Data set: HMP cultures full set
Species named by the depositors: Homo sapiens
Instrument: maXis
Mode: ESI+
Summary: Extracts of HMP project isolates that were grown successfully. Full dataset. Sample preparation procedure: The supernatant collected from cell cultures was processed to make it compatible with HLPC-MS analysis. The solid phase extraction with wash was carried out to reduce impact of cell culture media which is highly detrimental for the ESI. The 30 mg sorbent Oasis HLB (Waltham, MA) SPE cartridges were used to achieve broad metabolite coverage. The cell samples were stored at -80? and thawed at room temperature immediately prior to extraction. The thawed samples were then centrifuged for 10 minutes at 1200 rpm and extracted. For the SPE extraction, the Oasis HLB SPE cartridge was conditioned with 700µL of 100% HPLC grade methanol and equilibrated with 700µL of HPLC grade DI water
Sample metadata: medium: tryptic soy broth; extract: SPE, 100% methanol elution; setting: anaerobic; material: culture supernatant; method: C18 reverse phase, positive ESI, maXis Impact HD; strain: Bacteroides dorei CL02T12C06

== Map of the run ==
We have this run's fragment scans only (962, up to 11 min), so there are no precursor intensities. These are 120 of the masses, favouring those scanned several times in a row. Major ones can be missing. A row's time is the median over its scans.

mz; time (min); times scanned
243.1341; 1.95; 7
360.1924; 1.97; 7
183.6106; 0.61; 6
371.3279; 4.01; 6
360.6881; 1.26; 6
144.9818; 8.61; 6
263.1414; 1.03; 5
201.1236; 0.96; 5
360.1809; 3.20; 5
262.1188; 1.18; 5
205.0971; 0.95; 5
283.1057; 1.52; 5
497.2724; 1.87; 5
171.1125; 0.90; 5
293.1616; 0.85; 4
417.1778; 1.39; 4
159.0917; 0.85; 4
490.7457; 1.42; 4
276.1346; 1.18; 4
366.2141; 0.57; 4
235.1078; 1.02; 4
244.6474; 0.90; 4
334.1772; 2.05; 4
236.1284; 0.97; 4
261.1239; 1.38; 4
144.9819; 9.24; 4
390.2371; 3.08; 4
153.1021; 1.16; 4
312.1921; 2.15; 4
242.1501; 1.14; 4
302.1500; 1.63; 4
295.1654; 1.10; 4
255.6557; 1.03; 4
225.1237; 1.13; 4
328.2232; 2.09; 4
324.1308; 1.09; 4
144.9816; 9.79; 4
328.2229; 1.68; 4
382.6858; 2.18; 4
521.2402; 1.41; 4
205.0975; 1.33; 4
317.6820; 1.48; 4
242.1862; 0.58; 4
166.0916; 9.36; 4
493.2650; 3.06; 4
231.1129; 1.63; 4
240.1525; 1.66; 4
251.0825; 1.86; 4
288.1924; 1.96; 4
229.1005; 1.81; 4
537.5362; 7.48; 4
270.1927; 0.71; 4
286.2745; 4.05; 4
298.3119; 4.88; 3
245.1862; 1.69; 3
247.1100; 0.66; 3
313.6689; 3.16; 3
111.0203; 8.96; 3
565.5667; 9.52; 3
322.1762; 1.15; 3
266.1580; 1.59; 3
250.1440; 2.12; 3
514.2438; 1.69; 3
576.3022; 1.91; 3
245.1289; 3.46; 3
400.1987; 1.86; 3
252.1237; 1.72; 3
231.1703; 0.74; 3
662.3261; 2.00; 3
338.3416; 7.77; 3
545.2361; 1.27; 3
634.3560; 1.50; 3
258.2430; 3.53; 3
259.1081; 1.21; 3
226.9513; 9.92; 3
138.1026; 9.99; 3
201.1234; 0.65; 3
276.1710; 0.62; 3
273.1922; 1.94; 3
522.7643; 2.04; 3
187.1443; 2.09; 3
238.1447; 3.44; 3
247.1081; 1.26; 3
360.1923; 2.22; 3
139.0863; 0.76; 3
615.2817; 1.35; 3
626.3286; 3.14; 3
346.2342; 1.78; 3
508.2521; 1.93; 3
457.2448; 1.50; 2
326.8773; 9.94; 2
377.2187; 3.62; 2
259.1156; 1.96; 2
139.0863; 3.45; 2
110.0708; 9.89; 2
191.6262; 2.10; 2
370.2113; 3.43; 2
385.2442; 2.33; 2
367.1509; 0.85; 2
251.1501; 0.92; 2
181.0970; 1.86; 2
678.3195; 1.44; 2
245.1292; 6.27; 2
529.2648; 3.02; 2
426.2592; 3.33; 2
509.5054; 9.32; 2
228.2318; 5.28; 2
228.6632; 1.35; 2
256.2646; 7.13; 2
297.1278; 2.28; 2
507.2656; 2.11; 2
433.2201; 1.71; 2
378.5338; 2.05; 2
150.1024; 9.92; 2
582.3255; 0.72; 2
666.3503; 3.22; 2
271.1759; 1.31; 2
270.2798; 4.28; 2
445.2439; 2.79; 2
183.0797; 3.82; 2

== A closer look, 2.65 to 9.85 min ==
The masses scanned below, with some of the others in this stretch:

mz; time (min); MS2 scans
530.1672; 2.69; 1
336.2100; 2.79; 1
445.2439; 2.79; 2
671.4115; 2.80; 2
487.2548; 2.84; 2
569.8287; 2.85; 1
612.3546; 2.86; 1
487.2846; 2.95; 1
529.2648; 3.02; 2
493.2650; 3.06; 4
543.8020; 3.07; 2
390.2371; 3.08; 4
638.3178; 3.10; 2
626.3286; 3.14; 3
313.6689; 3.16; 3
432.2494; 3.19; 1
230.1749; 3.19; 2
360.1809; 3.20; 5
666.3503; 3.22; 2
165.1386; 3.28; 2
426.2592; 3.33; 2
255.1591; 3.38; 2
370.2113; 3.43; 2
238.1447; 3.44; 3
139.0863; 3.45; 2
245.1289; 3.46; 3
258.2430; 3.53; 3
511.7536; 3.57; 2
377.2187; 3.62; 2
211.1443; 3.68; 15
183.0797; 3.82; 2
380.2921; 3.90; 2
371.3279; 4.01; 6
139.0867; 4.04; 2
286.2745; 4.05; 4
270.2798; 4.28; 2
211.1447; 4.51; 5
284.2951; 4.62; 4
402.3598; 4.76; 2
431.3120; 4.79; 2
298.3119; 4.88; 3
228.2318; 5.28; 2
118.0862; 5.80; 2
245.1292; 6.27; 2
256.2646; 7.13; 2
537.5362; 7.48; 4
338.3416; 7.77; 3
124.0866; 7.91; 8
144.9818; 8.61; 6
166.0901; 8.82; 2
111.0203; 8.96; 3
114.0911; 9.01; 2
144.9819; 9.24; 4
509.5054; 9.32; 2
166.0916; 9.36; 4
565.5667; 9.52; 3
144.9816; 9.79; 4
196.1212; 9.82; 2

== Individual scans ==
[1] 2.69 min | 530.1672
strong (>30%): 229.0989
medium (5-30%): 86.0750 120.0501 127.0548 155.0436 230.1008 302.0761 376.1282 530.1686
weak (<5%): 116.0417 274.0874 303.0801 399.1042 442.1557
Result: Small ions: 127.0548 C10H7+.

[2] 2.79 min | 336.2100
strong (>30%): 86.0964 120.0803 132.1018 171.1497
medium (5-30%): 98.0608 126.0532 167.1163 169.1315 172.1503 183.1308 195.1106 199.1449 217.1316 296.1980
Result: Small ions: 171.1497 C9H19N2O+, 98.0608 C5H8NO+, 86.0964 C5H12N+.

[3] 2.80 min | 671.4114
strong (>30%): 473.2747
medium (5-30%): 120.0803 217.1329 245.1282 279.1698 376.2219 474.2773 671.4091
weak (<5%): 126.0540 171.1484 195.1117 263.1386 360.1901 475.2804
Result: Tentatively CC(C)CC(NC(=O)C(Cc1ccccc1)NC(=O)C1CCCN1C(=O)C1CCCN1C(=O)C(NC(=O)C(N)C(C)C)C(C)C)C(=O)O or a related isomer (C35H54N6O7, [M+H]+). Class: Polypeptides.
Peak formulas, by exact mass: 671.4091 precursor; 473.2747 C25H37N4O5+; 376.2219 C20H30N3O4+; 279.1698 C15H23N2O3+; 245.1282 C14H17N2O2+; 217.1329 C13H17N2O+

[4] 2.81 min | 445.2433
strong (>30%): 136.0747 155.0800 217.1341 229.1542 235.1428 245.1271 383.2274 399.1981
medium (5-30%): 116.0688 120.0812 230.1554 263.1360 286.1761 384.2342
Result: Mass differences fit C2H6O to 399.1981.

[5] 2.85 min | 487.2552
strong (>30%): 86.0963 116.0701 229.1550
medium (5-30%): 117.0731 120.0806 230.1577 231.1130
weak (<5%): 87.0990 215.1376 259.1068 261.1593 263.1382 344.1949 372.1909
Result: Likely formula C25H34N4O6 ([M+H]+, ion C25H35N4O6+). Class: Polypeptides.
Structure candidates for C25H34N4O6 [M+H]+, most likely first: CC(C)CC(NC(=O)C(Cc1ccccc1)NC(=O)C1CCC(=O)N1)C(=O)N1CCCC1C(=O)O (in silico) (0.09); CCC(C)C(NC(=O)C(Cc1ccccc1)NC(=O)C1CCC(=O)N1)C(=O)N1CCCC1C(=O)O (in silico) (0.05); other (0.86)
Peak formulas, by exact mass: 372.1909 C20H26N3O4+; 263.1382 C14H19N2O3+; 261.1593 C15H21N2O2+; 231.1130 C13H15N2O2+; 229.1550 C11H21N2O3+; 116.0701 C5H10NO2+; 86.0963 C5H12N+

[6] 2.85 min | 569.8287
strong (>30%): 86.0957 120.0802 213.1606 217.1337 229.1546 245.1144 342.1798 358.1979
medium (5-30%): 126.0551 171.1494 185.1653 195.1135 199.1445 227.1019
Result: Small ions: 171.1494 C9H19N2O+, 86.0957 C5H12N+.

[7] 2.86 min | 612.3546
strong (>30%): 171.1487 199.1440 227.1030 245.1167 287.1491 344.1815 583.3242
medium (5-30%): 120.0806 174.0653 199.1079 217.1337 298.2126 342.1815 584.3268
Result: No confident match or formula.

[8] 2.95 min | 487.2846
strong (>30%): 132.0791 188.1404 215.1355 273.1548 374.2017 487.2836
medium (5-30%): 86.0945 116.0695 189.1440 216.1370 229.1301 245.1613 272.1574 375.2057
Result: Small ions: 116.0695 C5H10NO2+.

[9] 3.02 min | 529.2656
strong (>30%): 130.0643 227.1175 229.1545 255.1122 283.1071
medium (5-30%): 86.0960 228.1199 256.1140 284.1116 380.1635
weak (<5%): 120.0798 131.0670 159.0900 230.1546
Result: Composition C27H37N4O7+; not identified further. This ion alone may not settle the call.
Peak formulas, by exact mass: 380.1635 C26H22NO2+; 283.1071 C16H15N2O3+; 255.1122 C15H15N2O2+; 230.1546 C15H20NO+; 229.1545 C11H21N2O3+; 227.1175 C14H15N2O+; 130.0643 C9H8N+; 86.0960 C5H12N+

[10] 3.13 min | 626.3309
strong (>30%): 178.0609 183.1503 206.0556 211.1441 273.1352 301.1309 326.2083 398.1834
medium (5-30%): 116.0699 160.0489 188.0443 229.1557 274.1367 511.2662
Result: Likely formula C31H43N7O7 ([M+H]+, ion C31H44N7O7+). Class: Carboxylic acids and derivatives.
Peak formulas, by exact mass: 398.1834 C20H24N5O4+; 229.1557 C11H21N2O3+; 211.1441 C11H19N2O2+; 206.0556 C9H8N3O3+; 188.0443 C9H6N3O2+; 178.0609 C8H8N3O2+; 116.0699 C5H10NO2+

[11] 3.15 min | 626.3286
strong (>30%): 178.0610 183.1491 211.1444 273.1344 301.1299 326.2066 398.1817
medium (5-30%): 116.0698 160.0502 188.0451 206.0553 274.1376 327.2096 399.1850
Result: Likely formula C31H43N7O7 ([M+H]+, ion C31H44N7O7+). Class: Carboxylic acids and derivatives.
Peak formulas, by exact mass: 398.1817 C20H24N5O4+; 301.1299 C15H17N4O3+; 211.1444 C11H19N2O2+; 206.0553 C9H8N3O3+; 188.0451 C9H6N3O2+; 183.1491 C10H19N2O+; 178.0610 C8H8N3O2+; 160.0502 C8H6N3O+; 116.0698 C5H10NO2+

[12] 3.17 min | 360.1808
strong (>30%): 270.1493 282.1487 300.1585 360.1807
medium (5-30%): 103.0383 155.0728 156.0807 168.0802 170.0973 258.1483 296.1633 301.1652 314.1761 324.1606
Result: Likely formula C20H25NO5 ([M+H]+, ion C20H26NO5+).
Peak formulas, by exact mass: 324.1606 C20H22NO3+ (2 H2O lost); 314.1761 C19H24NO3+ (CH2O2 lost); 301.1652 C18H23NO3+•; 300.1585 C18H22NO3+ (C2H4O2 lost); 296.1633 C19H22NO2+ (CH2O2 + H2O lost); 282.1487 C18H20NO2+ (C2H6O3 lost); 270.1493 C17H20NO2+ (C3H6O3 lost); 258.1483 C16H20NO2+; 168.0802 C12H10N+; 156.0807 C11H10N+; 155.0728 C11H9N+•; 103.0383 C4H7O3+

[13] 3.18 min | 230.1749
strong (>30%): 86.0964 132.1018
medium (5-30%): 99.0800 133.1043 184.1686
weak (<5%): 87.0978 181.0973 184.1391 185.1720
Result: Likely formula C12H23NO3 ([M+H]+, ion C12H24NO3+). Class: Carboxylic acids and derivatives.
Peak formulas, by exact mass: 184.1686 C11H22NO+ (CH2O2 lost); 132.1018 C6H14NO2+ (C6H10O lost); 99.0800 C6H11O+; 86.0964 C5H12N+

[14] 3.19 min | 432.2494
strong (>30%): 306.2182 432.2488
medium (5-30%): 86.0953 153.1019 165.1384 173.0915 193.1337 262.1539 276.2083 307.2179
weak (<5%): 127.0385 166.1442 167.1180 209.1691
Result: Small ions: 165.1384 C10H17N2+, 86.0953 C5H12N+.

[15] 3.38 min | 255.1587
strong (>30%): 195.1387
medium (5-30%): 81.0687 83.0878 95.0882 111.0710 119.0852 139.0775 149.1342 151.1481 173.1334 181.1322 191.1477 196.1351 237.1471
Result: Composition C14H23O4+; not identified further.
Peak formulas, by exact mass: 237.1471 C14H21O3+ (H2O lost); 195.1387 C12H19O2+ (C2H4O2 lost); 151.1481 C11H19+; 119.0852 C9H11+; 81.0687 C6H9+

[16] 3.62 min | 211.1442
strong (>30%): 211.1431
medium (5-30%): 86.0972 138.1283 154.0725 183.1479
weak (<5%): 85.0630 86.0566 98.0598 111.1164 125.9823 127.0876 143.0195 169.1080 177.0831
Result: Composition C11H19N2O2+; not identified further. Class: Carboxylic acids and derivatives.
Structure candidates for C11H18N2O2 [M+H]+, most likely first: Cyclo(proline-leucine), CC(C)CC1NC(=O)C2CCCN2C1=O (0.10); other (0.90)
Peak formulas, by exact mass: 211.1431 precursor; 183.1479 C10H19N2O+ (CO lost); 154.0725 C7H10N2O2+•; 138.1283 C9H16N+ (C2H3NO2 lost); 111.1164 C8H15+; 98.0598 C5H8NO+; 86.0972 C5H12N+

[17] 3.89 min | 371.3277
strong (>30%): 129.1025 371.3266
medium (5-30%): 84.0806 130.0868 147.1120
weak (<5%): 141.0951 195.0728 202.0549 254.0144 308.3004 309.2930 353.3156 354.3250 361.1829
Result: Composition C21H43N2O3+; not identified further. Class: Carboxylic acids and derivatives.
Peak formulas, by exact mass: 371.3266 precursor; 353.3156 C21H41N2O2+ (H2O lost); 147.1120 C6H15N2O2+; 130.0868 C6H12NO2+; 129.1025 C6H13N2O+; 84.0806 C5H10N+

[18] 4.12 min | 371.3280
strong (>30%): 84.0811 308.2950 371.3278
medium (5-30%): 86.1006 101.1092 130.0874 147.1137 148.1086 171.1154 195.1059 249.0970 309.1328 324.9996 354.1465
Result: Composition C21H43N2O3+; not identified further.
Peak formulas, by exact mass: 371.3278 precursor; 308.2950 C20H38NO+ (CH5NO2 lost); 171.1154 C13H15+; 84.0811 C5H10N+

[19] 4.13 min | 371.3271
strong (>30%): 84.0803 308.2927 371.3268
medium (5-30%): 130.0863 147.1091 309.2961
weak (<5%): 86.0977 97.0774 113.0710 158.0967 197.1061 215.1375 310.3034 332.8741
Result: Composition C21H43N2O3+; not identified further.
Peak formulas, by exact mass: 371.3268 precursor; 308.2927 C20H38NO+ (CH5NO2 lost); 215.1375 C10H19N2O3+; 158.0967 C11H12N+; 130.0863 C6H12NO2+; 113.0710 C5H9N2O+; 84.0803 C5H10N+

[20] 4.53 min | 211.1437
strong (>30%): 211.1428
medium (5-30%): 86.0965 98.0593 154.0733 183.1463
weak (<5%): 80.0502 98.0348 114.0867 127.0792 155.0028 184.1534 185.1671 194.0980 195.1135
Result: Likely formula C11H18N2O2 ([M+H]+, ion C11H19N2O2+). Class: Carboxylic acids and derivatives.
Structure candidates for C11H18N2O2 [M+H]+, most likely first: Cyclo(proline-leucine), CC(C)CC1NC(=O)C2CCCN2C1=O (0.43); other (0.57)
Peak formulas, by exact mass: 211.1428 precursor; 195.1135 C10H15N2O2+ (CH4 lost); 154.0733 C7H10N2O2+•; 98.0593 C5H8NO+; 86.0965 C5H12N+; 80.0502 C5H6N+

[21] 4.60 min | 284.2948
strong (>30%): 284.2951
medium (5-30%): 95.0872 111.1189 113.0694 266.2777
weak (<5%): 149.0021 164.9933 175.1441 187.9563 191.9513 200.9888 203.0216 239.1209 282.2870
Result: Tentative composition C18H38NO+.

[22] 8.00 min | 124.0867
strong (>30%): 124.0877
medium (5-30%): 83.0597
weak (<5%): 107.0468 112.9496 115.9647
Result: Composition C6H10N3+; not identified further.
Peak formulas, by exact mass: 124.0877 precursor; 83.0597 C4H7N2+ (C2H3N lost)

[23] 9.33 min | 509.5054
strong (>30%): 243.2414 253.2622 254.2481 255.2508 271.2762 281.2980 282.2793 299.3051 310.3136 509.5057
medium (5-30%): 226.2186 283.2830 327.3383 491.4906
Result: Likely formula C32H64N2O2 ([M+H]+, ion C32H65N2O2+). Class: Fatty Acyls.
Structure candidates for C32H64N2O2 [M+H]+, most likely first: N-[2-(tetradecanoylamino)ethyl]hexadecanamide, CCCCCCCCCCCCCCCC(=O)NCCNC(=O)CCCCCCCCCCCCC (0.50); other (0.50)
Peak formulas, by exact mass: 509.5057 precursor; 491.4906 C32H63N2O+ (H2O lost); 327.3383 C20H43N2O+; 299.3051 C18H39N2O+; 282.2793 C18H36NO+; 254.2481 C16H32NO+; 253.2622 C16H33N2+; 243.2414 C14H31N2O+

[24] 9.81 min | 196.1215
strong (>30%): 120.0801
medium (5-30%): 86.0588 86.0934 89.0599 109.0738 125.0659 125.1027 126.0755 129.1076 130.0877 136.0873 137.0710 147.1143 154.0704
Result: Unassigned.

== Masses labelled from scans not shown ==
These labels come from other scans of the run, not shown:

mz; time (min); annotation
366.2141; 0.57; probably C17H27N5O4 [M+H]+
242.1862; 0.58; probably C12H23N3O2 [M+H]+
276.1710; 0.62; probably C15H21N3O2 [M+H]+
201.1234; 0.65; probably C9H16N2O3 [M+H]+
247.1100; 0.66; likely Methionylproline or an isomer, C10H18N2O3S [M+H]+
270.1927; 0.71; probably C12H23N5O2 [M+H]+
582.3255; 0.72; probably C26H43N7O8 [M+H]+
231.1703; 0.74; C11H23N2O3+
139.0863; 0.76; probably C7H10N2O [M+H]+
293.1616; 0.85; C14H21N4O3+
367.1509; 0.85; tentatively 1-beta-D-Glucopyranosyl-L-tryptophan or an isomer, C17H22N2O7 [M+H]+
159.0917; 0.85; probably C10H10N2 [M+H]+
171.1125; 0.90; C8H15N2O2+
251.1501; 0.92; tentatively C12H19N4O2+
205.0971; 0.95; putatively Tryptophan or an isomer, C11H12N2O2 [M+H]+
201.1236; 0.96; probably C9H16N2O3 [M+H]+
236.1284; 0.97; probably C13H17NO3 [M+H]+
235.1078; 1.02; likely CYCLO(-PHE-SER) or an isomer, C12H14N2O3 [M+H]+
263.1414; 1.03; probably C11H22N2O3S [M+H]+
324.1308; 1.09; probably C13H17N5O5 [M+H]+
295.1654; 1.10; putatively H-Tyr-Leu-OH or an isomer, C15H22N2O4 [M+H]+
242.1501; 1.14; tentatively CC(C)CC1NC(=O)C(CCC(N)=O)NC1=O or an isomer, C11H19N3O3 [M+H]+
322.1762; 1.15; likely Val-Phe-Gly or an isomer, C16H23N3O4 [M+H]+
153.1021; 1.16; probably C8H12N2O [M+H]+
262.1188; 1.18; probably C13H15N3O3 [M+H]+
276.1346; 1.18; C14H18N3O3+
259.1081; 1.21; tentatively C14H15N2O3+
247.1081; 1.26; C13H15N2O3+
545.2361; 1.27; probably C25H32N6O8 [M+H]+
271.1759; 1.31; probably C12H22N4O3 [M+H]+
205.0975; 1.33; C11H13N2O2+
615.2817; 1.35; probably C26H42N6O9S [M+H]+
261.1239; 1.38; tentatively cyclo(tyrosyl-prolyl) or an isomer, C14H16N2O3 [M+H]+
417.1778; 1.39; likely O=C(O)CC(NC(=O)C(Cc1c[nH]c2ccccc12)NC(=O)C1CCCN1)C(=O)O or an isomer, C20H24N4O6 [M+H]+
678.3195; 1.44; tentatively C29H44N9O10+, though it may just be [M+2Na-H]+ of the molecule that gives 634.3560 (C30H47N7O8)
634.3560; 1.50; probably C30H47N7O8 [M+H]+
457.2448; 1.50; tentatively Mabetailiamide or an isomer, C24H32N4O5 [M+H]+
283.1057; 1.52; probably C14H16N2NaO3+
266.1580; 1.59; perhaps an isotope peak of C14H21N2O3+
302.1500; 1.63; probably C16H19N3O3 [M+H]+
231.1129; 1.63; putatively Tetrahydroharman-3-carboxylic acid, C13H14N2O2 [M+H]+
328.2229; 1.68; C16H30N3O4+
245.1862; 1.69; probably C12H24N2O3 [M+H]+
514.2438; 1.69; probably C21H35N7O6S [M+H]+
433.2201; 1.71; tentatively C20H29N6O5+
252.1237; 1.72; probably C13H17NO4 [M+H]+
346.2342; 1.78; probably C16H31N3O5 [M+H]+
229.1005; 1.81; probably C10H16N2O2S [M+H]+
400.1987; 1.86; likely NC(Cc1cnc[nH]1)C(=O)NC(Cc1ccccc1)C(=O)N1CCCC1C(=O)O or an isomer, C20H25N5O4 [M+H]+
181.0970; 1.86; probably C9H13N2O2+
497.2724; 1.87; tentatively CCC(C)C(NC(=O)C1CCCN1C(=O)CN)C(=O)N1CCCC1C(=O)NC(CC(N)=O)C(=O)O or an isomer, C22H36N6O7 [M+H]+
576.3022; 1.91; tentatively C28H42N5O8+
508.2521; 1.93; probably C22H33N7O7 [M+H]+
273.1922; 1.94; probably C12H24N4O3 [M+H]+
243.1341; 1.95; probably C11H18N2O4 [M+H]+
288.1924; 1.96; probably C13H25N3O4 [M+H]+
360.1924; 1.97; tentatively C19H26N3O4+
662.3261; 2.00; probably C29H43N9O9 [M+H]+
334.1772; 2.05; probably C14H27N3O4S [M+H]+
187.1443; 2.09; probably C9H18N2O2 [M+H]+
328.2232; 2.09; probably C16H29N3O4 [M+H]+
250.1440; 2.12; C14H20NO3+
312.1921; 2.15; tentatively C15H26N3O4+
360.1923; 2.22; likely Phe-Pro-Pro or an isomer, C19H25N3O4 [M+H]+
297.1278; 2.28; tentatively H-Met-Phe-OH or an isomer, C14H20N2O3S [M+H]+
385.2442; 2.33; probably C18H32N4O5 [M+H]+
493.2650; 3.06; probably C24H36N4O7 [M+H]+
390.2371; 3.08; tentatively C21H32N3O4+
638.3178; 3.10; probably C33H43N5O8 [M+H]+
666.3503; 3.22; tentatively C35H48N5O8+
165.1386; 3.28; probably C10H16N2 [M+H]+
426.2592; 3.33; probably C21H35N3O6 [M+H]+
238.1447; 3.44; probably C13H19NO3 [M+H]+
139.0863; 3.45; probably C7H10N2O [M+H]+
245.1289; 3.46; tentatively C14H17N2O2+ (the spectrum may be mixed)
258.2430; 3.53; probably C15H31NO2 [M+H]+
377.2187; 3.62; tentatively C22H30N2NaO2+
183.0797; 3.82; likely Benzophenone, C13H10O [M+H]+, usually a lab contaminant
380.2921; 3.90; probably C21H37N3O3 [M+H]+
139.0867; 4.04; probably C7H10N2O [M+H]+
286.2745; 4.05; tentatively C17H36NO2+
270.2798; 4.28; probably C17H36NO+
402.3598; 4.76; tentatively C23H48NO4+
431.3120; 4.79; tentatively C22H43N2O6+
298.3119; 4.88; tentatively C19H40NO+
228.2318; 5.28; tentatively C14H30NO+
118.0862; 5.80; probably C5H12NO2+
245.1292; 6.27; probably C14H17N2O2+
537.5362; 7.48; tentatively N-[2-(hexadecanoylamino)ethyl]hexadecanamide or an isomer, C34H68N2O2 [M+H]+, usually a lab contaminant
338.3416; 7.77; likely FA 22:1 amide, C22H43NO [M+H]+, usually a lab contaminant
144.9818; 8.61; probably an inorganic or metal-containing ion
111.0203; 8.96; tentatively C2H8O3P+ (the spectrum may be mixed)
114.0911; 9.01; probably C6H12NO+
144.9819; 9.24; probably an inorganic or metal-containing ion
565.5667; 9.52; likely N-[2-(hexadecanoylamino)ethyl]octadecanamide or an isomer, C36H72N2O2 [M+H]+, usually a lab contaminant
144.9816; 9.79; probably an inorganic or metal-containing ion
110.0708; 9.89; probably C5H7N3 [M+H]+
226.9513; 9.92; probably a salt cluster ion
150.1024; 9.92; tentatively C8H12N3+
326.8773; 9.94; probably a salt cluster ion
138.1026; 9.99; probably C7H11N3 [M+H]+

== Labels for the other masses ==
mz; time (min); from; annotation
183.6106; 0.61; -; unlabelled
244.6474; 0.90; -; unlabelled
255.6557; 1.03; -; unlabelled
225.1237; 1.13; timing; probably [M+H-NH3]+ of the molecule that gives 242.1501 (tentatively CC(C)CC1NC(=O)C(CCC(N)=O)NC1=O or an isomer)
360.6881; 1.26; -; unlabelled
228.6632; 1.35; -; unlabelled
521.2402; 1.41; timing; probably [2M+H]+ of the molecule that gives 261.1239 (tentatively cyclo(tyrosyl-prolyl) or an isomer)
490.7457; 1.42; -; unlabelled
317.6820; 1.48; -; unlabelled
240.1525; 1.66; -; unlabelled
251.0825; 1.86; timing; probably [M+Na]+ of the molecule that gives 229.1005 (C10H16N2O2S)
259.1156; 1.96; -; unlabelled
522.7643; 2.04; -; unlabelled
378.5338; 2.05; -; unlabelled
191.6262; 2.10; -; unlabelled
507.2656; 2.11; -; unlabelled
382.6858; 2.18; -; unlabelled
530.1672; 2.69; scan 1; unlabelled
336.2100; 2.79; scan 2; unlabelled
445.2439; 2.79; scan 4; unlabelled
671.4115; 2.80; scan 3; tentatively CC(C)CC(NC(=O)C(Cc1ccccc1)NC(=O)C1CCCN1C(=O)C1CCCN1C(=O)C(NC(=O)C(N)C(C)C)C(C)C)C(=O)O or an isomer, C35H54N6O7 [M+H]+
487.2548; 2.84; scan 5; probably C25H34N4O6 [M+H]+
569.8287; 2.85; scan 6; unlabelled
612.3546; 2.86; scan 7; unlabelled
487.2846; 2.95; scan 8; unlabelled
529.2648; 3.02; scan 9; probably C27H37N4O7+
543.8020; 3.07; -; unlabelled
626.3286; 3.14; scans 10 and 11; probably C31H43N7O7 [M+H]+
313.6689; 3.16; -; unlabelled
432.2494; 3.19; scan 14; unlabelled
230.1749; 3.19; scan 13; probably C12H23NO3 [M+H]+
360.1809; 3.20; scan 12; probably C20H25NO5 [M+H]+
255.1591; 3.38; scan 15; C14H23O4+
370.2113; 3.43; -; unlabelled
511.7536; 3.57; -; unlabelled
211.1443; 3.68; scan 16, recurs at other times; C11H19N2O2+ (perhaps background, or a peak's tail)
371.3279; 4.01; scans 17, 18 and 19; C21H43N2O3+
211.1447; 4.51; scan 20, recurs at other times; probably C11H18N2O2 [M+H]+ (perhaps background, or a peak's tail)
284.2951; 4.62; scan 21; tentatively C18H38NO+
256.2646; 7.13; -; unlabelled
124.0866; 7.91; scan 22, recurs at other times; C6H10N3+ (perhaps background, or a peak's tail)
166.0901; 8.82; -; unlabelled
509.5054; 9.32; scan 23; probably C32H64N2O2 [M+H]+
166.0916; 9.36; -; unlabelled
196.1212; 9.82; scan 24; unlabelled

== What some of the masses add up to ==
- At 1.14 min, 2 masses probably come from one molecule, tentatively CC(C)CC1NC(=O)C(CCC(N)=O)NC1=O or an isomer (C11H19N3O3): 242.1501 [M+H]+ and 225.1237 [M+H-NH3]+.
- At 1.38 min, 2 masses probably come from one molecule, tentatively cyclo(tyrosyl-prolyl) or an isomer (C14H16N2O3): 261.1239 [M+H]+ and 521.2402 [2M+H]+.
- At 1.81 min, 2 masses probably come from one molecule, C10H16N2O2S: 229.1005 [M+H]+ and 251.0825 [M+Na]+.